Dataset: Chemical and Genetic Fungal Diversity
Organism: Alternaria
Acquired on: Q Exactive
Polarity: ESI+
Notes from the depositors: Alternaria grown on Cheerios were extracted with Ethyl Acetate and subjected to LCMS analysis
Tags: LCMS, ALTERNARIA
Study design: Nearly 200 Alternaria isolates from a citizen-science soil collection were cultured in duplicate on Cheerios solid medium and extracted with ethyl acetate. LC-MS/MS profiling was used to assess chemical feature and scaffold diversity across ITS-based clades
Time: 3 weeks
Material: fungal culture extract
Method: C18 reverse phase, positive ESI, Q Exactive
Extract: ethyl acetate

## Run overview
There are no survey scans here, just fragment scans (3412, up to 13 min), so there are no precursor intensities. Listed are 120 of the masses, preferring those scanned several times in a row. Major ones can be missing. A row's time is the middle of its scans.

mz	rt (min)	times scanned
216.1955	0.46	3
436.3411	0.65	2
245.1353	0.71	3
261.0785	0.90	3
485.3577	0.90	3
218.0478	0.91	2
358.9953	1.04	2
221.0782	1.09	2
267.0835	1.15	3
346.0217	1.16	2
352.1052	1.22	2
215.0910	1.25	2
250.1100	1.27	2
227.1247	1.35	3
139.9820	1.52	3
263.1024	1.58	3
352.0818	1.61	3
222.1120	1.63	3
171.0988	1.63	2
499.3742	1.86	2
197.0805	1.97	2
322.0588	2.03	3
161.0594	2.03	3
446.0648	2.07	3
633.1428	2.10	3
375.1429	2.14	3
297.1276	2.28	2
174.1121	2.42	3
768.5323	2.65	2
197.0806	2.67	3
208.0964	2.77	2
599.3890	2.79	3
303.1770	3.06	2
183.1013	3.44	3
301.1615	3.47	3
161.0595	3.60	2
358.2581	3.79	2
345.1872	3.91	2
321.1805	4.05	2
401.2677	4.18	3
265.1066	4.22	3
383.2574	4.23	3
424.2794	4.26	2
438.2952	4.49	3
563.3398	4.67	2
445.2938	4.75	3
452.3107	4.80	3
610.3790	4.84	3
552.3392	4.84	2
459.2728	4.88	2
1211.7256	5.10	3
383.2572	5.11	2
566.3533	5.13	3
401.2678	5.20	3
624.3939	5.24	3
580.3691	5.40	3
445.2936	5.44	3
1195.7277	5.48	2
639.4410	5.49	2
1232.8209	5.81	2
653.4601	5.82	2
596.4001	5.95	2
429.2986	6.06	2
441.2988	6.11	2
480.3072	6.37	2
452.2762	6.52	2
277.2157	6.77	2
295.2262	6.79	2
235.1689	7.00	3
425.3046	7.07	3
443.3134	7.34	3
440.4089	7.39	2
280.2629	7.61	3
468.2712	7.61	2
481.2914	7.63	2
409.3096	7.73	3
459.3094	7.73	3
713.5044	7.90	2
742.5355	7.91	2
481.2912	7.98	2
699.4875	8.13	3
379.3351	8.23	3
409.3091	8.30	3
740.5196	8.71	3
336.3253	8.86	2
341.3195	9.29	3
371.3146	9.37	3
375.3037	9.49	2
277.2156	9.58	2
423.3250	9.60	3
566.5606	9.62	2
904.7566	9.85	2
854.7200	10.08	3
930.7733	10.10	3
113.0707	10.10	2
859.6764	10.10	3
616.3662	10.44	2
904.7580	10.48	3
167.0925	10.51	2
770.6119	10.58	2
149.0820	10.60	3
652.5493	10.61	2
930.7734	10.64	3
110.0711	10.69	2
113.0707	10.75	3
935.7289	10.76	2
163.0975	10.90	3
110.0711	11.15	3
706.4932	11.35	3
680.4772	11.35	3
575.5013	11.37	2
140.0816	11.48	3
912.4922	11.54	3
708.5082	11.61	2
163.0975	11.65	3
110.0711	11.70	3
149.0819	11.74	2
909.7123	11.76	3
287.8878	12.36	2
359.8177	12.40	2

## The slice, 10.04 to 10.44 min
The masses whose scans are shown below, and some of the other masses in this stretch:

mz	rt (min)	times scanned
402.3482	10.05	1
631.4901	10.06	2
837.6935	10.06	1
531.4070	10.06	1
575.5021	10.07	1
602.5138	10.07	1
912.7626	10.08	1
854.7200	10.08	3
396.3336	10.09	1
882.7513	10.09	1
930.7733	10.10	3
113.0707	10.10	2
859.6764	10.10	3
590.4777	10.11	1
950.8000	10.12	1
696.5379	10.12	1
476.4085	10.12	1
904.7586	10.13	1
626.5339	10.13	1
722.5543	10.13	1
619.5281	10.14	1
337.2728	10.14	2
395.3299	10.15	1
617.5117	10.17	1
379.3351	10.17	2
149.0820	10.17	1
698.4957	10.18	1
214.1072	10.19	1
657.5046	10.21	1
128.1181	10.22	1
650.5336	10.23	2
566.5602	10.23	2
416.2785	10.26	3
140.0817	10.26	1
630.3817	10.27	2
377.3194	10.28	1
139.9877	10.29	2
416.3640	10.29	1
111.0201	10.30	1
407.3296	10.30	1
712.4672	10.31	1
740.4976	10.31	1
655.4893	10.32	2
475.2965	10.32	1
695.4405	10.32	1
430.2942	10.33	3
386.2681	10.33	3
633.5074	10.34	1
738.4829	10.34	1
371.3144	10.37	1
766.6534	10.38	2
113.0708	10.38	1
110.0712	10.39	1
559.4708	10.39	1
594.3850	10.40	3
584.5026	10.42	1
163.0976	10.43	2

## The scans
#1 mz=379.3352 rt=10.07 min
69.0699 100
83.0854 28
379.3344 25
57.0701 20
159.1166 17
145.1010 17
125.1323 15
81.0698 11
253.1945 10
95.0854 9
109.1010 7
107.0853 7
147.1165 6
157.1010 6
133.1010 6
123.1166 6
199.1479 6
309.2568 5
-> Ion formula C28H43+; adduct and structure open. Likely class: Steroids and steroid derivatives.
Possible structures (probability): Ergosterol, CC(C)C(C)C=CC(C)C1CCC2C3=CC=C4CC(O)CCC4(C)C3CCC21C as [M+H-H2O]+ (0.26); CC(C)C(C)C=CC(C)C1CCC2C3C(O)C=C4CC(O)CCC4(C)C3CCC12C as [M+H-2H2O]+ (0.08); CC1=C(C=CC2=CCCC3(C)C2CCC3C(C)C=CC(C)C(C)C)CC(O)CC1 as [M+H-H2O]+ (0.04); ergosta-7,22-diene-3beta,6beta-diol, CC(C)C(C)C=CC(C)C1CCC2C3=CC(O)C4CC(O)CCC4(C)C3CCC21C as [M+H-2H2O]+ (0.03); none of these (0.59)
Peak formulas, by exact mass: m/z 57.0701 C4H9+; m/z 69.0699 C5H9+; m/z 81.0698 C6H9+; m/z 83.0854 C6H11+; m/z 95.0854 C7H11+; m/z 107.0853 C8H11+; m/z 109.1010 C8H13+; m/z 123.1166 C9H15+; m/z 125.1323 C9H17+; m/z 133.1010 C10H13+; m/z 145.1010 C11H13+; m/z 147.1165 C11H15+; m/z 157.1010 C12H13+; m/z 159.1166 C12H15+; m/z 199.1479 C15H19+ loss of C13H24; m/z 253.1945 C19H25+ loss of C9H18; m/z 309.2568 C23H33+ loss of C5H10; m/z 379.3344 C28H43+ precursor

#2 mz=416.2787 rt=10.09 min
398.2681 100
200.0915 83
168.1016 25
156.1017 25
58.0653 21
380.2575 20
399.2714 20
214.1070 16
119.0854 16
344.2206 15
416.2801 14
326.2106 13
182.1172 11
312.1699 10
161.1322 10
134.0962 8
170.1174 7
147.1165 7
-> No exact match. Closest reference: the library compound, CCC(C)c1c(O)c(C(=O)C2C3C(C)CC(C)CC3C=CC2C2(C)OC2C)c(O)n1C ([M+H]+ 430.2952), shifted by -14.0157 (-CH2). Formula C25H37NO4, [M+H]+. Most simply one CH2 fewer (demethylated form or lower homolog), position undetermined. The formula is firmer than the structure.
Peak formulas, by exact mass: m/z 119.0854 C9H11+; m/z 147.1165 C11H15+; m/z 156.1017 C8H14NO2+; m/z 161.1322 C12H17+; m/z 168.1016 C9H14NO2+; m/z 170.1174 C9H16NO2+; m/z 182.1172 C10H16NO2+; m/z 200.0915 C9H14NO4+; m/z 214.1070 C10H16NO4+; m/z 326.2106 C21H28NO2+ loss of C4H10O2; m/z 344.2206 C21H30NO3+ loss of C4H8O; m/z 380.2575 C25H34NO2+ loss of 2 H2O; m/z 398.2681 C25H36NO3+ loss of H2O; m/z 416.2801 C25H38NO4+ precursor

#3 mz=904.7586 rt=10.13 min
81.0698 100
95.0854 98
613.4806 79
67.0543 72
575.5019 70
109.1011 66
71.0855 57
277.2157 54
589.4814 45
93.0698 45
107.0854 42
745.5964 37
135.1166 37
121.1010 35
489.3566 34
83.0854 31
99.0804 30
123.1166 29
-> Tentative composition C55H102NO8+.
Peak formulas, by exact mass: m/z 67.0543 C5H7+; m/z 71.0855 C5H11+; m/z 81.0698 C6H9+; m/z 83.0854 C6H11+; m/z 93.0698 C7H9+; m/z 95.0854 C7H11+; m/z 99.0804 C6H11O+; m/z 107.0854 C8H11+; m/z 109.1011 C8H13+; m/z 121.1010 C9H13+; m/z 123.1166 C9H15+; m/z 135.1166 C10H15+; m/z 277.2157 C18H29O2+; m/z 489.3566 C30H49O5+; m/z 575.5019 C37H67O4+; m/z 589.4814 C37H65O5+; m/z 745.5964 C46H81O7+ loss of C9H21NO

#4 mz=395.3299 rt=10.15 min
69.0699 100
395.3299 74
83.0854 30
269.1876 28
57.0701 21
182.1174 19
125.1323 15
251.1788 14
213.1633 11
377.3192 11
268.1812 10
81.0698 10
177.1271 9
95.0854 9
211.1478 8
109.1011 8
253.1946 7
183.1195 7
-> Ion formula C28H43O+; adduct and structure open. Likely class: Steroids and steroid derivatives.
Peak formulas, by exact mass: m/z 57.0701 C4H9+; m/z 69.0699 C5H9+; m/z 81.0698 C6H9+; m/z 83.0854 C6H11+; m/z 95.0854 C7H11+; m/z 109.1011 C8H13+; m/z 125.1323 C9H17+; m/z 177.1271 C12H17O+; m/z 211.1478 C16H19+ loss of C12H24O; m/z 213.1633 C16H21+ loss of C12H22O; m/z 251.1788 C19H23+ loss of C9H20O; m/z 253.1946 C19H25+ loss of C9H18O; m/z 268.1812 C19H24O+•; m/z 377.3192 C28H41+ loss of H2O; m/z 395.3299 C28H43O+ precursor

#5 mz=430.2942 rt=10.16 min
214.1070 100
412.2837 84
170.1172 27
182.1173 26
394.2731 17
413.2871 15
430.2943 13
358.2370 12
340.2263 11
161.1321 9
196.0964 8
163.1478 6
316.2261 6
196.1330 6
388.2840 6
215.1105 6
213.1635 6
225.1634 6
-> [M+H]+ of C26H39NO4; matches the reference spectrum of C1(C2(C)OC2C)C=CC2CC(C)CC(C)C2C1C(=O)c1c(O)c(C(C)CC)n(C)c1O.
Peak formulas, by exact mass: m/z 161.1321 C12H17+; m/z 163.1478 C12H19+; m/z 170.1172 C9H16NO2+ (*c1c(O)c(C(C)CC)n(C)c1O); m/z 182.1173 C10H16NO2+; m/z 196.0964 C10H14NO3+ (*C(=O)c1c(O)c(C(C)CC)n(C)c1O); m/z 196.1330 C11H18NO2+; m/z 213.1635 C16H21+; m/z 214.1070 C10H16NO4+; m/z 225.1634 C17H21+; m/z 316.2261 C20H30NO2+ loss of C6H10O2; m/z 340.2263 C22H30NO2+ loss of C4H10O2; m/z 358.2370 C22H32NO3+ (*C1C=CC2CC(C)CC(C)C2C1C(=O)c1c(O)c(C(C)CC)n(C)c1O); m/z 388.2840 C24H38NO3+ loss of C2H2O; m/z 394.2731 C26H36NO2+ loss of 2 H2O; m/z 412.2837 C26H38NO3+ loss of H2O; m/z 430.2943 C26H40NO4+ precursor

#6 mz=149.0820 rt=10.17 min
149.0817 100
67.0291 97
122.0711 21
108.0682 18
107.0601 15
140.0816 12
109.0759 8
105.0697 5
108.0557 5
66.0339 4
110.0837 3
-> Ion formula C7H9N4+; adduct and structure open.
Peak formulas, by exact mass: m/z 67.0291 C3H3N2+ loss of C4H6N2; m/z 107.0601 C6H7N2+ loss of CH2N2; m/z 108.0557 C5H6N3+ loss of C2H3N; m/z 108.0682 C6H8N2+•; m/z 109.0759 C6H9N2+ loss of CN2; m/z 122.0711 C6H8N3+ loss of HCN; m/z 149.0817 C7H9N4+ precursor

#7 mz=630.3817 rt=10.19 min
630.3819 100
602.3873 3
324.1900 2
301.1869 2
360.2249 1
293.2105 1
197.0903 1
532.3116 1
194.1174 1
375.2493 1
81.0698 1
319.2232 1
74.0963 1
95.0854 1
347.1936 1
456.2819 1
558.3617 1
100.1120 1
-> C31H53N5NaO7+; most likely C31H53N5O7 as [M+Na]+. No structure assigned. Likely class: Peptidomimetics.
Peak formulas, by exact mass: m/z 74.0963 C4H12N+; m/z 81.0698 C6H9+; m/z 95.0854 C7H11+; m/z 100.1120 C6H14N+; m/z 194.1174 C11H16NO2+; m/z 293.2105 C18H29O3+; m/z 301.1869 C13H25N4O4+; m/z 347.1936 C17H28N2NaO4+; m/z 360.2249 C18H31N3NaO3+; m/z 532.3116 C27H42N5O6+; m/z 558.3617 C28H49N5NaO5+ loss of C3H4O2; m/z 602.3873 C30H53N5NaO6+ loss of CO; m/z 630.3819 C31H53N5NaO7+ precursor

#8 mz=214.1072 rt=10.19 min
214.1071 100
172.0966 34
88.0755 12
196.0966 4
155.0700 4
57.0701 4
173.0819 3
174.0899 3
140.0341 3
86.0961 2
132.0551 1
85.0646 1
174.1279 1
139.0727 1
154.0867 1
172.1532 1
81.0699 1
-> Ion formula C10H16NO4+; adduct and structure open.
Peak formulas, by exact mass: m/z 57.0701 C4H9+ loss of C6H7NO4; m/z 86.0961 C5H12N+ loss of C5H4O4; m/z 88.0755 C4H10NO+ loss of C6H6O3; m/z 140.0341 C6H6NO3+ loss of C4H10O; m/z 155.0700 C8H11O3+ loss of C2H5NO; m/z 172.0966 C8H14NO3+ loss of C2H2O; m/z 196.0966 C10H14NO3+ loss of H2O; m/z 214.1071 C10H16NO4+ precursor

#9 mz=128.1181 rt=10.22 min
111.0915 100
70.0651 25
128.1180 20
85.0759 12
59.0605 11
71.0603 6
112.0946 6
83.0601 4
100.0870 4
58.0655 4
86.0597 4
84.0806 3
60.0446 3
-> Ion formula C6H14N3+; adduct and structure open.
Possible structures for C6H13N3 [M+H]+ (probability): 2-(2-methyl-4,5-dihydroimidazol-1-yl)ethanamine, CC1=NCCN1CCN (0.10); none of these (0.90)
Peak formulas, by exact mass: m/z 58.0655 C3H8N+ loss of C3H6N2; m/z 59.0605 C2H7N2+ loss of C4H7N; m/z 70.0651 C4H8N+ loss of C2H6N2; m/z 71.0603 C3H7N2+ loss of C3H7N; m/z 83.0601 C4H7N2+ loss of C2H7N; m/z 85.0759 C4H9N2+ loss of C2H5N; m/z 100.0870 C4H10N3+ loss of C2H4; m/z 111.0915 C6H11N2+ loss of NH3; m/z 128.1180 C6H14N3+ precursor

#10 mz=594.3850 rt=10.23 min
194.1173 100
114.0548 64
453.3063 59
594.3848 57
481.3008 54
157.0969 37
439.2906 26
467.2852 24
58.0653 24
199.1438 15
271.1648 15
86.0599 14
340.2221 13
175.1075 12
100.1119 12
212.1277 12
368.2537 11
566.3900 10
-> C30H52N5O7+; most likely C30H51N5O7 as [M+H]+. No structure assigned. Likely class: Peptidomimetics.
Possible structures for C30H51N5O7 [M+H]+ (probability): Destruxin B, CCC(C)C1N=C(O)C2CCCN2C(=O)C(CC(C)C)OC(=O)CCN=C(O)C(C)N(C)C(=O)C(C(C)C)N(C)C1=O (0.10); Bursaphelocide-B, CCC(C)C1N=C(O)C2CCCN2C(=O)C(C(C)CC)OC(=O)CCN=C(O)C(C)N(C)C(=O)C(C(C)C)N(C)C1=O (0.05); none of these (0.85)
Peak formulas, by exact mass: m/z 58.0653 C3H8N+; m/z 86.0599 C4H8NO+; m/z 100.1119 C6H14N+; m/z 114.0548 C5H8NO2+; m/z 157.0969 C7H13N2O2+; m/z 175.1075 C7H15N2O3+; m/z 194.1173 C11H16NO2+; m/z 199.1438 C10H19N2O2+; m/z 212.1277 C11H18NO3+; m/z 271.1648 C13H23N2O4+; m/z 340.2221 C17H30N3O4+; m/z 368.2537 C19H34N3O4+; m/z 439.2906 C22H39N4O5+ loss of C8H13NO2; m/z 453.3063 C23H41N4O5+ loss of C7H11NO2; m/z 467.2852 C23H39N4O6+ loss of C7H13NO; m/z 481.3008 C24H41N4O6+ loss of C6H11NO; m/z 566.3900 C29H52N5O6+ loss of CO; m/z 594.3848 C30H52N5O7+ precursor

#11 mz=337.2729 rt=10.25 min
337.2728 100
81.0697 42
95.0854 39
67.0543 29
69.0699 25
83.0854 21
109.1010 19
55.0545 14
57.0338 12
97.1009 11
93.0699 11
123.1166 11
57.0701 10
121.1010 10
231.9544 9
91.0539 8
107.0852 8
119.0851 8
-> Ion formula C21H37O3+; adduct and structure open.
Peak formulas, by exact mass: m/z 55.0545 C4H7+; m/z 57.0338 C3H5O+; m/z 57.0701 C4H9+; m/z 67.0543 C5H7+; m/z 69.0699 C5H9+; m/z 81.0697 C6H9+; m/z 83.0854 C6H11+; m/z 91.0539 C7H7+; m/z 93.0699 C7H9+; m/z 95.0854 C7H11+; m/z 97.1009 C7H13+; m/z 107.0852 C8H11+; m/z 109.1010 C8H13+; m/z 119.0851 C9H11+; m/z 121.1010 C9H13+; m/z 123.1166 C9H15+; m/z 337.2728 C21H37O3+ precursor

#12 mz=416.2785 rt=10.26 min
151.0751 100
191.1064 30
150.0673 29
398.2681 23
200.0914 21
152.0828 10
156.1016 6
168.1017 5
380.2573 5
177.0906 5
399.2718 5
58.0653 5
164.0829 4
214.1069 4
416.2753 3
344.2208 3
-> C25H38NO4+; most likely C25H37NO4 as [M+H]+. No structure assigned.
Possible structures for C25H37NO4 [M+H]+ (probability): CC1CC(C)C2C(C=CC(C3(C)OC3C)C2C(=O)C2=C(O)C(C(C)C)N(C)C2=O)C1 (0.36); none of these (0.64)
Peak formulas, by exact mass: m/z 58.0653 C3H8N+; m/z 150.0673 C9H10O2+•; m/z 151.0751 C9H11O2+; m/z 152.0828 C9H12O2+•; m/z 156.1016 C8H14NO2+; m/z 168.1017 C9H14NO2+; m/z 177.0906 C11H13O2+; m/z 191.1064 C12H15O2+; m/z 200.0914 C9H14NO4+; m/z 380.2573 C25H34NO2+ loss of 2 H2O; m/z 398.2681 C25H36NO3+ loss of H2O; m/z 416.2753 C25H38NO4+ precursor

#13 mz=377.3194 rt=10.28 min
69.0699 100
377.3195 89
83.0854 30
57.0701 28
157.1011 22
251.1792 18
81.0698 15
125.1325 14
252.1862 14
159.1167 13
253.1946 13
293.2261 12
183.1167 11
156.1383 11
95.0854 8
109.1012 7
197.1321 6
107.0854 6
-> Ion formula C28H41+; adduct and structure open. Likely class: Steroids and steroid derivatives.
Peak formulas, by exact mass: m/z 57.0701 C4H9+; m/z 69.0699 C5H9+; m/z 81.0698 C6H9+; m/z 83.0854 C6H11+; m/z 95.0854 C7H11+; m/z 107.0854 C8H11+; m/z 109.1012 C8H13+; m/z 125.1325 C9H17+; m/z 157.1011 C12H13+; m/z 159.1167 C12H15+; m/z 183.1167 C14H15+ loss of C14H26; m/z 197.1321 C15H17+ loss of C13H24; m/z 251.1792 C19H23+ loss of C9H18; m/z 252.1862 C19H24+•; m/z 253.1946 C19H25+ loss of C9H16; m/z 293.2261 C22H29+ loss of C6H12; m/z 377.3195 C28H41+ precursor

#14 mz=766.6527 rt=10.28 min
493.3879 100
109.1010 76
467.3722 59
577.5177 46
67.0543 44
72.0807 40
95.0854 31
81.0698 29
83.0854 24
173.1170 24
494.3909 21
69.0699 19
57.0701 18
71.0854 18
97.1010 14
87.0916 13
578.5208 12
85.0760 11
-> Tentative composition C46H88NO7+. Likely class: Glycerolipids. A better scan would help confirm this.
Peak formulas, by exact mass: m/z 57.0701 C4H9+; m/z 67.0543 C5H7+; m/z 69.0699 C5H9+; m/z 71.0854 C5H11+; m/z 81.0698 C6H9+; m/z 83.0854 C6H11+; m/z 95.0854 C7H11+; m/z 97.1010 C7H13+; m/z 109.1010 C8H13+; m/z 173.1170 C9H17O3+; m/z 467.3722 C28H51O5+; m/z 493.3879 C30H53O5+; m/z 577.5177 C37H69O4+ loss of C9H19NO3

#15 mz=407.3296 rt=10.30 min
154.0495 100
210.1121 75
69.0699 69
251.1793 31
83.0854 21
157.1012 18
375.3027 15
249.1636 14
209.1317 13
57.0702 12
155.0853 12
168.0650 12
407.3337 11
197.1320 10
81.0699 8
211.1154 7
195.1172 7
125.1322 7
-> Tentative composition C29H43O+.
Possible structures for C29H46O3 [M+H-2H2O]+ (probability): COC1C=C2C(=CCC3(C)C2CCC3C(C)C=CC(C)C(C)C)C2(C)CCC(O)CC12O (0.17); none of these (0.83)
Peak formulas, by exact mass: m/z 57.0702 C4H9+; m/z 69.0699 C5H9+; m/z 81.0699 C6H9+; m/z 83.0854 C6H11+; m/z 125.1322 C9H17+; m/z 155.0853 C12H11+; m/z 157.1012 C12H13+; m/z 195.1172 C15H15+; m/z 197.1320 C15H17+; m/z 209.1317 C16H17+ loss of C13H26O; m/z 249.1636 C19H21+ loss of C10H22O; m/z 251.1793 C19H23+ loss of C10H20O; m/z 375.3027 C28H39+ loss of CH4O; m/z 407.3337 C29H43O+ precursor

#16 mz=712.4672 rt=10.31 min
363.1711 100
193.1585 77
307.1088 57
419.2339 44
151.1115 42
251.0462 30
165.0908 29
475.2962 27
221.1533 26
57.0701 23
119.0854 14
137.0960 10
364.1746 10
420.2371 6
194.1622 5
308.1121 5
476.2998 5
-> By mass alone: 165.0908 C10H13O2+, 151.1115 C10H15O+, 137.0960 C9H13O+, 119.0854 C9H11+, 57.0701 C4H9+. Formula candidates: C42H67NO6P+ 0.13. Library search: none.

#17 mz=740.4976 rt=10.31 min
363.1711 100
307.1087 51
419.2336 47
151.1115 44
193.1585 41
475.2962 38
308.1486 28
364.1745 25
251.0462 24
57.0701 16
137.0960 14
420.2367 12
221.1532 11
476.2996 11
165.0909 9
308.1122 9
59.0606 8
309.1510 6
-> By mass alone: 165.0909 C10H13O2+, 151.1115 C10H15O+, 137.0960 C9H13O+, 59.0606 C2H7N2+, 57.0701 C4H9+. No confident formula. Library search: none.

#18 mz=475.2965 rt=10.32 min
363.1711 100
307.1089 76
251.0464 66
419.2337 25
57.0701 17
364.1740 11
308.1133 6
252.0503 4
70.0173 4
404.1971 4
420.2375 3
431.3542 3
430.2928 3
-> C28H44O4P+; most likely C28H43O4P as [M+H]+. No structure assigned. Likely class: Organic phosphoric acids and derivatives.
Peak formulas, by exact mass: m/z 57.0701 C4H9+; m/z 251.0464 C12H12O4P+; m/z 307.1089 C16H20O4P+ loss of C12H24; m/z 363.1711 C20H28O4P+ loss of C8H16; m/z 419.2337 C24H36O4P+ loss of C4H8

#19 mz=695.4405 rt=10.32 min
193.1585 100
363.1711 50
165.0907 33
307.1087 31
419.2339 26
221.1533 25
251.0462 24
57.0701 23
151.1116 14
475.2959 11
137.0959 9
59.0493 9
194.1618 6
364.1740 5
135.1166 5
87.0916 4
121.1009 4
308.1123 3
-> By mass alone: 151.1116 C10H15O+, 137.0959 C9H13O+, 135.1166 C10H15+, 59.0493 C3H7O+, 57.0701 C4H9+. No confident formula. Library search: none.

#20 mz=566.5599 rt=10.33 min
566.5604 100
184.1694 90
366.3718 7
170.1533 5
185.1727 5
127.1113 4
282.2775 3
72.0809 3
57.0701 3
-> C35H72N3O2+; most likely C35H71N3O2 as [M+H]+. No structure assigned. Likely class: Fatty Acyls.
Possible structures for C35H71N3O2 [M+H]+ (probability): CCCCCCCCCCCCCCCCCCCC(=O)NCCCCNCCCNC(=O)CCCCCCC (in silico) (0.14); none of these (0.86)
Peak formulas, by exact mass: m/z 127.1113 C8H15O+; m/z 170.1533 C10H20NO+; m/z 184.1694 C11H22NO+; m/z 366.3718 C24H48NO+; m/z 566.5604 C35H72N3O2+ precursor

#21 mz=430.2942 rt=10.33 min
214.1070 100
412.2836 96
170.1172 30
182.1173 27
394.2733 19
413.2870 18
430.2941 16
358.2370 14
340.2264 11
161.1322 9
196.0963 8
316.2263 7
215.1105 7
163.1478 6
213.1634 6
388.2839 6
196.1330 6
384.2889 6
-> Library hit: O1C(C)C1(C)C1C=CC2CC(C)CC(C)C2C1C(=O)c1c(O)c(C(C)CC)n(C)c1O; C26H39NO4; [M+H]+.
Peak formulas, by exact mass: m/z 161.1322 C12H17+; m/z 163.1478 C12H19+; m/z 170.1172 C9H16NO2+ (*c1c(O)c(C(C)CC)n(C)c1O); m/z 182.1173 C10H16NO2+; m/z 196.0963 C10H14NO3+ (*C(=O)c1c(O)c(C(C)CC)n(C)c1O); m/z 196.1330 C11H18NO2+; m/z 213.1634 C16H21+; m/z 214.1070 C10H16NO4+; m/z 316.2263 C20H30NO2+ loss of C6H10O2; m/z 340.2264 C22H30NO2+ loss of C4H10O2; m/z 358.2370 C22H32NO3+ (*C1C=CC2CC(C)CC(C)C2C1C(=O)c1c(O)c(C(C)CC)n(C)c1O); m/z 384.2889 C25H38NO2+ loss of CH2O2; m/z 388.2839 C24H38NO3+ loss of C2H2O; m/z 394.2733 C26H36NO2+ loss of 2 H2O; m/z 412.2836 C26H38NO3+ loss of H2O; m/z 430.2941 C26H40NO4+ precursor

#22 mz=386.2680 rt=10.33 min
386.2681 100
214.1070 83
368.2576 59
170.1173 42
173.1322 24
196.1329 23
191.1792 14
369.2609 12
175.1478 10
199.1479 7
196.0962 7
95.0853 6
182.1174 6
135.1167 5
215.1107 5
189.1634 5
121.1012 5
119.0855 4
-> C24H36NO3+; most likely C24H35NO3 as [M+H]+. No structure assigned.
Peak formulas, by exact mass: m/z 95.0853 C7H11+; m/z 119.0855 C9H11+; m/z 121.1012 C9H13+; m/z 135.1167 C10H15+; m/z 170.1173 C9H16NO2+; m/z 173.1322 C13H17+; m/z 175.1478 C13H19+; m/z 182.1174 C10H16NO2+; m/z 189.1634 C14H21+ loss of C10H15NO3; m/z 191.1792 C14H23+ loss of C10H13NO3; m/z 196.0962 C10H14NO3+ loss of C14H22; m/z 196.1329 C11H18NO2+ loss of C13H18O; m/z 199.1479 C15H19+ loss of C9H17NO3; m/z 368.2576 C24H34NO2+ loss of H2O; m/z 386.2681 C24H36NO3+ precursor

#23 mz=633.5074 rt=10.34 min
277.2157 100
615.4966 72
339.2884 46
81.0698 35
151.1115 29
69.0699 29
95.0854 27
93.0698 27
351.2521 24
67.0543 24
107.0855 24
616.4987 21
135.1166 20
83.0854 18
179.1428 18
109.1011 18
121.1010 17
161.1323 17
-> Tentative composition C39H69O6+.
Peak formulas, by exact mass: m/z 67.0543 C5H7+; m/z 69.0699 C5H9+; m/z 81.0698 C6H9+; m/z 83.0854 C6H11+; m/z 93.0698 C7H9+; m/z 95.0854 C7H11+; m/z 107.0855 C8H11+; m/z 109.1011 C8H13+; m/z 121.1010 C9H13+; m/z 135.1166 C10H15+; m/z 151.1115 C10H15O+; m/z 161.1323 C12H17+; m/z 179.1428 C12H19O+; m/z 277.2157 C18H29O2+; m/z 339.2884 C21H39O3+; m/z 351.2521 C21H35O4+; m/z 615.4966 C39H67O5+ loss of H2O

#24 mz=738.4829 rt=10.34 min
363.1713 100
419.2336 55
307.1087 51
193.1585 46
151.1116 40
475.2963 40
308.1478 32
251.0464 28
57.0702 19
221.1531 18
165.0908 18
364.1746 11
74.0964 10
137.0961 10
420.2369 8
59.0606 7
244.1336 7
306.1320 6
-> By mass alone: 165.0908 C10H13O2+, 151.1116 C10H15O+, 137.0961 C9H13O+, 74.0964 C4H12N+, 59.0606 C2H7N2+, 57.0702 C4H9+. No confident formula. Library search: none.

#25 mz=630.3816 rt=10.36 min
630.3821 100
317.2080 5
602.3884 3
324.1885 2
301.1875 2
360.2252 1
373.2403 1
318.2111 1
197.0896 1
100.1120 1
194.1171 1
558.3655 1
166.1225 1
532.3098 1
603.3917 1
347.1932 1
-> C31H53N5NaO7+; most likely C31H53N5O7 as [M+Na]+. No structure assigned. A better scan would help confirm this.
Possible structures for C31H53N5O7 [M+Na]+ (probability): CCC(C)C1NC(=O)C2CCCN2C(=O)C(C(C)CC)OC(=O)CCNC(=O)C(C)N(C)C(=O)C(C(C)CC)N(C)C1=O (0.09); CCC(C)C1N=C(O)C2CCCN2C(=O)C(CC(C)C)OC(=O)CCN=C(O)C(C)N(C)C(=O)C(C(C)CC)N(C)C1=O (0.07); CCCC1OC(=O)CCNC(=O)C(C)N(C)C(=O)C(C(C)CC)N(C)C(=O)C(C(C)CC)NC(=O)C2C(C)CCN2C1=O (in silico) (0.03); none of these (0.81)
Peak formulas, by exact mass: m/z 100.1120 C6H14N+; m/z 166.1225 C10H16NO+; m/z 194.1171 C11H16NO2+; m/z 197.0896 C7H14N2NaO3+; m/z 317.2080 C18H30NaO3+; m/z 324.1885 C14H27N3NaO4+; m/z 347.1932 C17H28N2NaO4+; m/z 360.2252 C18H31N3NaO3+; m/z 373.2403 C15H34N4NaO5+; m/z 532.3098 C25H43N5NaO6+ loss of C6H10O; m/z 558.3655 C30H48N5O5+; m/z 602.3884 C30H53N5NaO6+ loss of CO; m/z 630.3821 C31H53N5NaO7+ precursor

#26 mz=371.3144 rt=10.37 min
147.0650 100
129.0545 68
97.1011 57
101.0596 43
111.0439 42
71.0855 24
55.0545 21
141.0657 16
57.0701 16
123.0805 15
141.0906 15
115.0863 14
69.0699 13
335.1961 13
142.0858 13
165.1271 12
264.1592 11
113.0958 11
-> [M+H]+ of C22H42O4, probably Di(2-ethylhexyl) adipate, CCCCC(CC)COC(=O)CCCCC(=O)OCC(CC)CCCC. Likely class: Fatty Acyls.
Possible structures for C22H42O4 [M+H]+ (probability): Di(2-ethylhexyl) adipate, CCCCC(CC)COC(=O)CCCCC(=O)OCC(CC)CCCC (0.82); none of these (0.18)
Peak formulas, by exact mass: m/z 55.0545 C4H7+; m/z 57.0701 C4H9+ (*CCCC); m/z 69.0699 C5H9+; m/z 71.0855 C5H11+; m/z 97.1011 C7H13+; m/z 101.0596 C5H9O2+; m/z 111.0439 C6H7O2+; m/z 113.0958 C7H13O+; m/z 123.0805 C8H11O+; m/z 129.0545 C6H9O3+; m/z 141.0906 C8H13O2+; m/z 147.0650 C6H11O4+; m/z 165.1271 C11H17O+

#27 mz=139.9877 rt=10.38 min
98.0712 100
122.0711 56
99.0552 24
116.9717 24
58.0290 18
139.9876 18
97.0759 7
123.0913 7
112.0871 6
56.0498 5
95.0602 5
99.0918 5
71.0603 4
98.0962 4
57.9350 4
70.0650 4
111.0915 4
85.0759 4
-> No confident formula. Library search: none.

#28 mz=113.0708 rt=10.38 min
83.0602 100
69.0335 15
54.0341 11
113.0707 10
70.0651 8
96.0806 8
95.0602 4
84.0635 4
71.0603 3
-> Ion formula C5H9N2O+; adduct and structure open.
Peak formulas, by exact mass: m/z 54.0341 C3H4N+ loss of C2H5NO; m/z 69.0335 C4H5O+ loss of CH4N2; m/z 70.0651 C4H8N+ loss of HNCO; m/z 83.0602 C4H7N2+ loss of CH2O; m/z 95.0602 C5H7N2+ loss of H2O; m/z 113.0707 C5H9N2O+ precursor

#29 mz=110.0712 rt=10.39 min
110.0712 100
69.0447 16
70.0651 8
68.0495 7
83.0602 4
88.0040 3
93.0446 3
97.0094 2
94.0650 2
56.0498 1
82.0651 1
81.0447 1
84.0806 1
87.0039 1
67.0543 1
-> Ion formula C5H8N3+; adduct and structure open.
Peak formulas, by exact mass: m/z 56.0498 C3H6N+ loss of C2H2N2; m/z 68.0495 C4H6N+ loss of CH2N2; m/z 69.0447 C3H5N2+ loss of C2H3N; m/z 70.0651 C4H8N+ loss of CN2; m/z 81.0447 C4H5N2+ loss of CH3N; m/z 83.0602 C4H7N2+ loss of HCN; m/z 93.0446 C5H5N2+ loss of NH3; m/z 110.0712 C5H8N3+ precursor

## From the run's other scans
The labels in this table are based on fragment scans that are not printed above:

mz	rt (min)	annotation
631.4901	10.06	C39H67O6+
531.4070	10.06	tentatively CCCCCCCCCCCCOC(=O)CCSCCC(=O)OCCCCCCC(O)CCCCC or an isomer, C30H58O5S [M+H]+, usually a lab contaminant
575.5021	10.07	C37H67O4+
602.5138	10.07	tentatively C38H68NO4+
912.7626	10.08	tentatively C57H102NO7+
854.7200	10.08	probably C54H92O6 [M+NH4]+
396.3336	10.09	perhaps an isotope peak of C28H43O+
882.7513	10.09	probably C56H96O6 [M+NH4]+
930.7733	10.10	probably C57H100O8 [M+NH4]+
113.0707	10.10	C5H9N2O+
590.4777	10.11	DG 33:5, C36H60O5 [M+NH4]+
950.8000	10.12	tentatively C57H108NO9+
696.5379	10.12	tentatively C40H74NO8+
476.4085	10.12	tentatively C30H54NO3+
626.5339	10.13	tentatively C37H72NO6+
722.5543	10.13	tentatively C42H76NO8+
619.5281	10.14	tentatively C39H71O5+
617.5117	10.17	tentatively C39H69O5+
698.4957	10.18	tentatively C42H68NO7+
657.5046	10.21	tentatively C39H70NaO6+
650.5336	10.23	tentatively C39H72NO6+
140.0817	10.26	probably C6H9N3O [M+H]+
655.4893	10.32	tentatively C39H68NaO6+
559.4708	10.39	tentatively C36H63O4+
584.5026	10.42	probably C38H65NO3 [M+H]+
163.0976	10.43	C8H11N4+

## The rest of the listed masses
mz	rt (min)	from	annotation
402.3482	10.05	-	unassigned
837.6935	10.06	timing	probably [M+H]+ of the molecule that gives 854.7200 (C54H92O6)
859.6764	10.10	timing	probably [M+Na]+ of the molecule that gives 854.7200 (C54H92O6)
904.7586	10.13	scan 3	tentatively C55H102NO8+
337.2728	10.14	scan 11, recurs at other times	C21H37O3+ (perhaps background, or a peak's tail)
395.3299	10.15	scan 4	C28H43O+
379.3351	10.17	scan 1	C28H43+
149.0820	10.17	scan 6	C7H9N4+
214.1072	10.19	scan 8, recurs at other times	C10H16NO4+ (perhaps background, or a peak's tail)
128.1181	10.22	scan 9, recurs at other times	C6H14N3+ (perhaps background, or a peak's tail)
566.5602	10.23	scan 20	probably C35H71N3O2 [M+H]+
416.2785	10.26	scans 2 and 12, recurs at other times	probably C25H37NO4 [M+H]+ (perhaps background, or a peak's tail)
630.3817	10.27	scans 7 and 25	probably C31H53N5O7 [M+Na]+
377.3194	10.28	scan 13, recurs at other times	C28H41+ (perhaps background, or a peak's tail)
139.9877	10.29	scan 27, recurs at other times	unassigned (perhaps background, or a peak's tail)
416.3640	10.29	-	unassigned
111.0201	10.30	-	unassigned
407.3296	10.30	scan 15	tentatively C29H43O+
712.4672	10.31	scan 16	unassigned
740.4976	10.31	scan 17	unassigned
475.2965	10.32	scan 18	probably C28H43O4P [M+H]+
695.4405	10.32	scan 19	unassigned
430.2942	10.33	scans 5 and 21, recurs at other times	putatively CCC(C)c1c(O)c(C(=O)C2C3C(C)CC(C)CC3C=CC2C2(C)OC2C)c(O)n1C, C26H39NO4 [M+H]+ (perhaps background, or a peak's tail)
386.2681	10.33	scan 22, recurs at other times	probably C24H35NO3 [M+H]+ (perhaps background, or a peak's tail)
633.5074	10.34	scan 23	tentatively C39H69O6+
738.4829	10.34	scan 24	unassigned
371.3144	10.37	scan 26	likely Di(2-ethylhexyl) adipate, C22H42O4 [M+H]+, usually a lab contaminant
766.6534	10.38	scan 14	tentatively C46H88NO7+
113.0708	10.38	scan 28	C5H9N2O+
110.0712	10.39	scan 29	C5H8N3+
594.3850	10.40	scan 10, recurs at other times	probably C30H51N5O7 [M+H]+ (perhaps background, or a peak's tail)

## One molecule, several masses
- At 10.08 min, 3 masses probably come from one molecule, C54H92O6: 854.7200 [M+NH4]+, 837.6935 [M+H]+ and 859.6764 [M+Na]+.